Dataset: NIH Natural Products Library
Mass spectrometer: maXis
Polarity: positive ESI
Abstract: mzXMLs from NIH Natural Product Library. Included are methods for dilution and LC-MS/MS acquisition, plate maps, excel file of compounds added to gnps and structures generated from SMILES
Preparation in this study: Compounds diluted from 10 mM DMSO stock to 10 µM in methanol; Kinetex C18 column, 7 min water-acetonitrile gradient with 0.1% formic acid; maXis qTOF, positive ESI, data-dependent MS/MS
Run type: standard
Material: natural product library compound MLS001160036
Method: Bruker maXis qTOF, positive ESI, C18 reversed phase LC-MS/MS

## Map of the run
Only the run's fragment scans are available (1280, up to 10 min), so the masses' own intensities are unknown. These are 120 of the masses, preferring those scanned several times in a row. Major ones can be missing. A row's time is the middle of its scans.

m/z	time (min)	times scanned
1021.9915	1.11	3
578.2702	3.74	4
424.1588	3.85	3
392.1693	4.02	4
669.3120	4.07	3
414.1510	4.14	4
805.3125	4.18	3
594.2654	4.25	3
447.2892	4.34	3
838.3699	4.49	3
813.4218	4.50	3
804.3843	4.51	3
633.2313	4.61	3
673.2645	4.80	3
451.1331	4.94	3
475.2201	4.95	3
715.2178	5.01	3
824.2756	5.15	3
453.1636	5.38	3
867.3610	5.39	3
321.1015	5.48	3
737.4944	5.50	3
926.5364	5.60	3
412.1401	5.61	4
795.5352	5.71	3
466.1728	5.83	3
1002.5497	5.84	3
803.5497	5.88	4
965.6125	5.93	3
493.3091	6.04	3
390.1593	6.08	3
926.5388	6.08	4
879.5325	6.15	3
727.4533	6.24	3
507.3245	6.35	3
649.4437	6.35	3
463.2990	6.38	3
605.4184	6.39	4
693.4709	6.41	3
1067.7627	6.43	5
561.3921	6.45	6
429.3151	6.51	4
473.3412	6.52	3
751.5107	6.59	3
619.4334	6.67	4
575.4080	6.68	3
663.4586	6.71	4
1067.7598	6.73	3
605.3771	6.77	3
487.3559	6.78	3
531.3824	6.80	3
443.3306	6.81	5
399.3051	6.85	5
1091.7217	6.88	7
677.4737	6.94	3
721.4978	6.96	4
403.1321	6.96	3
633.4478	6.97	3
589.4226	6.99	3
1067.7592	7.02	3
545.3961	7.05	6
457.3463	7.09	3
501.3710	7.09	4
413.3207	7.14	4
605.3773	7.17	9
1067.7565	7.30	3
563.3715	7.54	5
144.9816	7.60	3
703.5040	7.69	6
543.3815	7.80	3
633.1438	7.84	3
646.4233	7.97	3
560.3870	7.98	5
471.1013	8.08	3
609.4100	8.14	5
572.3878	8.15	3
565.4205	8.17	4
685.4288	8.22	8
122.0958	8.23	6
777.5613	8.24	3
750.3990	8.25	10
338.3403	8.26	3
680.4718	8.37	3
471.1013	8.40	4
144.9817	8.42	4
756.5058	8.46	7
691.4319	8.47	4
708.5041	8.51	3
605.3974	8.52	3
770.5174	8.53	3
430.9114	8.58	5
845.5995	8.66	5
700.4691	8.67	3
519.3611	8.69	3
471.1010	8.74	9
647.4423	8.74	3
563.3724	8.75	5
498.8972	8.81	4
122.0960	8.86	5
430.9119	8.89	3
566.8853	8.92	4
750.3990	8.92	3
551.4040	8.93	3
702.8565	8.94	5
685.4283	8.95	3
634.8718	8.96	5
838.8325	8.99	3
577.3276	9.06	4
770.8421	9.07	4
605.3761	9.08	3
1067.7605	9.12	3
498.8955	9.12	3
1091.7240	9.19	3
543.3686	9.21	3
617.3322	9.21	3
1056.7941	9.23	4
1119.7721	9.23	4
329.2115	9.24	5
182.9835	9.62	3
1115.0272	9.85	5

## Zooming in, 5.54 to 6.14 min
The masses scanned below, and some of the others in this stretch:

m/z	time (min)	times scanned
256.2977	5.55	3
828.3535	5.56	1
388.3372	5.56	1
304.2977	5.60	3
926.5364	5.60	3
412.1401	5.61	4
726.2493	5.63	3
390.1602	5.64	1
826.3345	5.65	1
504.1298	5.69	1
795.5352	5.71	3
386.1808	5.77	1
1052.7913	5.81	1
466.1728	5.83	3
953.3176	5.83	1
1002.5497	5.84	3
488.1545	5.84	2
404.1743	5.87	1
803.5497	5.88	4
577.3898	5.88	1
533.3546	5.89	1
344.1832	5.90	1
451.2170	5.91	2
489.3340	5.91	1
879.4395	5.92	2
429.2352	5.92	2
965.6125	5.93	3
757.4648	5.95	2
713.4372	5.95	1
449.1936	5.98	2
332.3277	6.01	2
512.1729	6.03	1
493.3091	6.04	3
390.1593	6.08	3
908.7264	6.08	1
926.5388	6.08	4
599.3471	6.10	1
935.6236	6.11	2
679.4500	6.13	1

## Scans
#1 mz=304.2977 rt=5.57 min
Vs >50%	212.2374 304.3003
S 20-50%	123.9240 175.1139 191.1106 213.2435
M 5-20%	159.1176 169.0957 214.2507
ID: Tentative composition C21H38N+.

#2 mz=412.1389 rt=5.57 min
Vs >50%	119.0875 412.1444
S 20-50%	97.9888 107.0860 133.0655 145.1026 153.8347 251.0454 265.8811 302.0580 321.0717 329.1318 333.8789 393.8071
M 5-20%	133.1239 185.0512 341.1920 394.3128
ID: Ion C23H20FN3NaO2+, likely [M+Na]+ of C23H20FN3O2; structure open. Class: Harmala alkaloids. Another ion of the same compound would help confirm this.
Peaks:
- 412.1444 C23H20FN3NaO2+ precursor
- 321.0717 C21H11FNaO+ (C2H9N3O lost)

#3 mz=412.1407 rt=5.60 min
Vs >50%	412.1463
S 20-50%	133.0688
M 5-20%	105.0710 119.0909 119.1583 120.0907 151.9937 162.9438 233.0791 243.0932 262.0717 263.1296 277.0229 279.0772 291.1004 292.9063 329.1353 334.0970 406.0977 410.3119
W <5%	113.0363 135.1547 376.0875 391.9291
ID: The ion is C23H20FN3NaO2+. Another ion of the same compound would help confirm this.

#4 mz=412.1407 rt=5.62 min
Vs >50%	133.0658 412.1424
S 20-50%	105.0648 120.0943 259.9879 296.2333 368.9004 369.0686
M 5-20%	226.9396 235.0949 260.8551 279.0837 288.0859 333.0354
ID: Ion C23H20FN3NaO2+, likely [M+Na]+ of C23H20FN3O2; structure open. Class: Harmala alkaloids. Another ion of the same compound would help confirm this.
Peaks:
- 412.1424 C23H20FN3NaO2+ precursor
- 288.0859 C19H11FNO+
- 235.0949 C17H12F+
- 120.0943 C4H11FN3+
- 105.0648 C3H9N2O2+

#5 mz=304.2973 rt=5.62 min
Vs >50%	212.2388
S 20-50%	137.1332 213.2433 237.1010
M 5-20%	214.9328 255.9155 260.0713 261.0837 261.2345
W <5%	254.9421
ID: Tentatively Benzododecinium, CCCCCCCCCCCC[N+](C)(C)Cc1ccccc1 or a related isomer (C21H38N, [M]+).
Peaks:
- 212.2388 C14H30N+ (C7H8 lost)
- 137.1332 C10H17+

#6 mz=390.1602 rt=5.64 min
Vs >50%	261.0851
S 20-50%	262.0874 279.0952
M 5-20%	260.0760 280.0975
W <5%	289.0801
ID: Elutes with scan 2, and together they fit one molecule, C23H20FN3O2, as [M+Na]+ there and [M+H]+ here. That would make the ion C23H21FN3O2+.
Peaks:
- 289.0801 C18H10FN2O+
- 261.0851 C17H10FN2+

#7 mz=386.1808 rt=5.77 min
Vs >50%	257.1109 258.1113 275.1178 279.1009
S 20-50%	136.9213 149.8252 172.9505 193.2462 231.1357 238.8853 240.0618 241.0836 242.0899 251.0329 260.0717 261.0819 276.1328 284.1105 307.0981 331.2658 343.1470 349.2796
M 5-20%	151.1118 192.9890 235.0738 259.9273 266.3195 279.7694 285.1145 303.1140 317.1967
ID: Ion C24H24N3O2+, likely [M+H]+ of C24H23N3O2; structure open. A better scan would help confirm this.
Peaks:
- 343.1470 C22H19N2O2+ (C2H5N lost)
- 303.1140 C19H15N2O2+ (C5H9N lost)
- 284.1105 C20H14NO+
- 275.1178 C18H15N2O+
- 260.0717 C17H10NO2+
- 257.1109 C18H13N2+
- 235.0738 C16H11O2+
- 151.1118 C10H15O+
Chance of each structure for C24H23N3O2 [M+H]+:
- Cc1ccc(-c2[nH]c(C(=O)NCC3CCCO3)cc3c4ccccc4nc2-3)cc1: 0.24
- Cc1ccc(-c2nc(C(=O)NCC3CCCO3)cc3c2[nH]c2ccccc23)cc1: 0.18
- Cc1ccccc1-c1[nH]c(C(=O)NCC2CCCO2)cc2c3ccccc3nc1-2: 0.09
- Cc1ccccc1-c1nc(C(=O)NCC2CCCO2)cc2c1[nH]c1ccccc12: 0.08
- something else: 0.41

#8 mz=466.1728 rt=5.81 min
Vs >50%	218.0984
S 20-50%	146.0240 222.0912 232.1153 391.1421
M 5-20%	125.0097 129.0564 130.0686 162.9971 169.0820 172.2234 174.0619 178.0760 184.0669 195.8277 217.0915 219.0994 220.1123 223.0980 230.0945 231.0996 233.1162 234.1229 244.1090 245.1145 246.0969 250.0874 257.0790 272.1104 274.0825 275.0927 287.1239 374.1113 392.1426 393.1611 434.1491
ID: Ion C28H24N3O4+, likely [M+H]+ of C28H23N3O4; structure open. Class: Indoles and derivatives.
Peaks:
- 434.1491 C27H20N3O3+ (CH4O lost)
- 393.1611 C26H21N2O2+ (C2H3NO2 lost)
- 391.1421 C26H19N2O2+ (C2H5NO2 lost)
- 374.1113 C21H16N3O4+ (C7H8 lost)
- 274.0825 C13H12N3O4+
- 272.1104 C19H14NO+
- 257.0790 C15H13O4+
- 250.0874 C16H12NO2+
- 244.1090 C13H14N3O2+
- 234.1229 C12H16N3O2+
- 233.1162 C14H17O3+
- 232.1153 C17H14N+
- 231.0996 C14H15O3+
- 223.0980 C12H15O4+
- 222.0912 C15H12NO+
- 220.1123 C16H14N+
- 218.0984 C16H12N+
- 129.0564 C6H9O3+

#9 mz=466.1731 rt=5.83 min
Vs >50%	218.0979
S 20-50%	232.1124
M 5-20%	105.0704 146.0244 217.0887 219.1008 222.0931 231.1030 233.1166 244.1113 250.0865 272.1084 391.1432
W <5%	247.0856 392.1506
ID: Tentatively COC(=O)c1ccccc1N1C(=O)C2Cc3c([nH]c4ccccc34)C(c3ccc(C)cc3)N2C1=O or a related isomer (C28H23N3O4, [M+H]+). Class: Indoles and derivatives.
Peaks:
- 391.1432 C26H19N2O2+ (C2H5NO2 lost)
- 272.1084 C19H14NO+
- 250.0865 C16H12NO2+
- 247.0856 C16H11N2O+
- 232.1124 C17H14N+
- 231.1030 C14H15O3+
- 222.0931 C15H12NO+
- 218.0979 C16H12N+
- 105.0704 C8H9+

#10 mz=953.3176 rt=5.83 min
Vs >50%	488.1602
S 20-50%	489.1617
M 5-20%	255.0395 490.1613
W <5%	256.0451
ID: Comes out with scan 9, and together they fit one molecule, C28H23N3O4, as [M+H]+ there and [2M+Na]+ here. The ion is then C56H46N6NaO8+.

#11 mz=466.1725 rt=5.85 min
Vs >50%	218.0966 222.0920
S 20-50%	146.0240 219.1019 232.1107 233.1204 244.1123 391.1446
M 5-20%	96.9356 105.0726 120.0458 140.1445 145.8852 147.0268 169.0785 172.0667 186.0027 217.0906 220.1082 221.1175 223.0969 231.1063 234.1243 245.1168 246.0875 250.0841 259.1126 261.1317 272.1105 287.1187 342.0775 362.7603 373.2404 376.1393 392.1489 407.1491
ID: Ion C28H24N3O4+, likely [M+H]+ of C28H23N3O4; structure open. Class: Indoles and derivatives.
Peaks:
- 391.1446 C26H19N2O2+ (C2H5NO2 lost)
- 342.0775 C21H12NO4+
- 287.1187 C19H15N2O+
- 272.1105 C19H14NO+
- 259.1126 C19H15O+
- 246.0875 C12H12N3O3+
- 244.1123 C18H14N+
- 222.0920 C15H12NO+
- 220.1082 C11H14N3O2+
- 218.0966 C16H12N+
- 169.0785 C11H9N2+
- 120.0458 C7H6NO+

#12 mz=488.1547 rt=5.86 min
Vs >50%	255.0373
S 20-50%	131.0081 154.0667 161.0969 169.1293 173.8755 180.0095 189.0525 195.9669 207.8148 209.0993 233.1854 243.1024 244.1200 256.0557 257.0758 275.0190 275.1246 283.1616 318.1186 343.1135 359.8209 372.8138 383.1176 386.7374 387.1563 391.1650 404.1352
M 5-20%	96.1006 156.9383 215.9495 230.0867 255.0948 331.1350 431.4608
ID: Comes out with scan 9, and the two masses fit one molecule, C28H23N3O4, as [M+H]+ there and [M+Na]+ here. That would make the ion C28H23N3NaO4+.
Peaks:
- 404.1352 C24H19N3NaO2+ (C4H4O2 lost)
- 318.1186 C17H17N3NaO2+
- 255.0948 C18H11N2+
- 255.0373 C11H8N2NaO4+
- 189.0525 C9H10NaO3+
- 161.0969 C11H13O+
- 154.0667 C11H8N+

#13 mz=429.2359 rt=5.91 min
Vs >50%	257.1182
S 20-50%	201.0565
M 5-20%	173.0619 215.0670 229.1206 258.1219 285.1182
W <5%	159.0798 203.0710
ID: Candidate ion formulas, none certain: C24H33N2O5+, score 0.19.

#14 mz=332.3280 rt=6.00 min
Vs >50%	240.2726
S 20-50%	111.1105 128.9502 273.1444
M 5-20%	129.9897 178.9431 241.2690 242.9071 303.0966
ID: Tentative composition C23H42N+. Some main peaks are unassigned, so the spectrum may be mixed.

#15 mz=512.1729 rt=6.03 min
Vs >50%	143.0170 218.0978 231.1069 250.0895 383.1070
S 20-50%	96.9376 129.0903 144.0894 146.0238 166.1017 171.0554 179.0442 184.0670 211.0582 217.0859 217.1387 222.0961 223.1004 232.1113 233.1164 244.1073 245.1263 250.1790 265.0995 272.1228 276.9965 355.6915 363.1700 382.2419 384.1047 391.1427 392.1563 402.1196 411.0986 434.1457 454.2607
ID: Unassigned.

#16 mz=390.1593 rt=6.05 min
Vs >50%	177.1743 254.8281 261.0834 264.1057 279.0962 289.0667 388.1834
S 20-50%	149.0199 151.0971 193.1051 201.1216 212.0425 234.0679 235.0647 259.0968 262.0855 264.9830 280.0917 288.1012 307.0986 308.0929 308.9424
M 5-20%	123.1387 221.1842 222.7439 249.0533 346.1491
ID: Tentatively O=C(NCC1CCCO1)c1cc2c([nH]c3ccccc32)c(-c2ccc(F)cc2)n1 (C23H20FN3O2, [M+H]+).
Peaks:
- 289.0667 C19H10FO2+
- 288.1012 C19H14NO2+
- 280.0917 C16H11FN3O+
- 279.0962 C17H12FN2O+
- 261.0834 C17H10FN2+
- 235.0647 C15H8FN2+
- 193.1051 C12H14FO+
Chance of each structure for C23H20FN3O2 [M+H]+:
- O=C(NCC1CCCO1)c1cc2c([nH]c3ccccc32)c(-c2ccc(F)cc2)n1: 0.52
- something else: 0.48

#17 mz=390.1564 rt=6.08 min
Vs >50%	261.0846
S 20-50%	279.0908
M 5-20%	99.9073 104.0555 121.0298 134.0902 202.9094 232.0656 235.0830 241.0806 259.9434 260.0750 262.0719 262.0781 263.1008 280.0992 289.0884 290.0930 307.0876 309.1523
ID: [M+H]+ of C23H20FN3O2; probably O=C(NCC1CCCO1)c1cc2c3ccccc3nc-2c(-c2ccc(F)cc2)[nH]1 or a near isomer. A better scan would help confirm this.
Peaks:
- 307.0876 C18H12FN2O2+ (C5H9N lost)
- 290.0930 C17H12N3O2+
- 263.1008 C17H12FN2+
- 262.0781 C16H9FN3+
- 261.0846 C17H10FN2+
- 241.0806 C14H10FN2O+
- 121.0298 C7H5O2+
Chance of each structure for C23H20FN3O2 [M+H]+:
- O=C(NCC1CCCO1)c1cc2c3ccccc3nc-2c(-c2ccc(F)cc2)[nH]1: 0.37
- O=C(NCC1CCCO1)c1cc2c([nH]c3ccccc32)c(-c2ccc(F)cc2)n1: 0.25
- something else: 0.38

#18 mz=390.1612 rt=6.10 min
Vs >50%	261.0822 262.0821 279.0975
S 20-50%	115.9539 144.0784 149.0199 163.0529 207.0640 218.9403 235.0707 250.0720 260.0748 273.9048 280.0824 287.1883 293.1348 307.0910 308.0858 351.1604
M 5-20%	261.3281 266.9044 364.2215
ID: Tentatively O=C(NCC1CCCO1)c1cc2c3ccccc3nc-2c(-c2ccc(F)cc2)[nH]1 (C23H20FN3O2, [M+H]+).

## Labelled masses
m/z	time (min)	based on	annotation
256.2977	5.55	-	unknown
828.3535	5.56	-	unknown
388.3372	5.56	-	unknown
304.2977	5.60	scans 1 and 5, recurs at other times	tentatively Benzododecinium or an isomer, C21H38N [M]+, usually a lab contaminant (perhaps background, or a peak's tail)
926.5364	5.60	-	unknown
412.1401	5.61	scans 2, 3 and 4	probably C23H20FN3O2 [M+Na]+
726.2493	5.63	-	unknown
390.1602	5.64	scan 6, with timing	probably [M+H]+ of the molecule that gives 412.1401 (C23H20FN3O2)
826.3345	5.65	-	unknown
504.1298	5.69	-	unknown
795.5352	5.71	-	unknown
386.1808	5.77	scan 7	probably C24H23N3O2 [M+H]+
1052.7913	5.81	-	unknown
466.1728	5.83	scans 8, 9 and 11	tentatively COC(=O)c1ccccc1N1C(=O)C2Cc3c([nH]c4ccccc34)C(c3ccc(C)cc3)N2C1=O or an isomer, C28H23N3O4 [M+H]+
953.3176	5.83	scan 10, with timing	probably [2M+Na]+ of the molecule that gives 466.1728 (C28H23N3O4)
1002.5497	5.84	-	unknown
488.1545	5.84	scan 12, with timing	probably [M+Na]+ of the molecule that gives 466.1728 (C28H23N3O4)
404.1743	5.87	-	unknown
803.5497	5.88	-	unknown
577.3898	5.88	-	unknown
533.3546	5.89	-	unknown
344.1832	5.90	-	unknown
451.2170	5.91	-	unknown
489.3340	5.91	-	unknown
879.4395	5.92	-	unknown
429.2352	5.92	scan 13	unknown
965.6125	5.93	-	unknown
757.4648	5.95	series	likely an ethoxylated polymer, one of a series 44.026 Da apart in neutral mass
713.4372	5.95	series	likely an ethoxylated polymer, one of a series 44.026 Da apart in neutral mass
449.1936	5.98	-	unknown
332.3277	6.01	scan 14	tentatively C23H42N+ (the spectrum may be mixed)
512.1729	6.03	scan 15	unknown
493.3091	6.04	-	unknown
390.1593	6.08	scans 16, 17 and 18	likely O=C(NCC1CCCO1)c1cc2c3ccccc3nc-2c(-c2ccc(F)cc2)[nH]1 or an isomer, C23H20FN3O2 [M+H]+
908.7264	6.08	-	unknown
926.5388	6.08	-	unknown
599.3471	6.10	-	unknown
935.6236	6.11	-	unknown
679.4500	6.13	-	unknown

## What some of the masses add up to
- At 5.61 min, 2 masses probably come from one molecule, C23H20FN3O2: 412.1401 [M+Na]+ and 390.1602 [M+H]+.
- At 5.83 min, 3 masses probably come from one molecule, tentatively COC(=O)c1ccccc1N1C(=O)C2Cc3c([nH]c4ccccc34)C(c3ccc(C)cc3)N2C1=O or an isomer (C28H23N3O4): 466.1728 [M+H]+, 488.1545 [M+Na]+ and 953.3176 [2M+Na]+.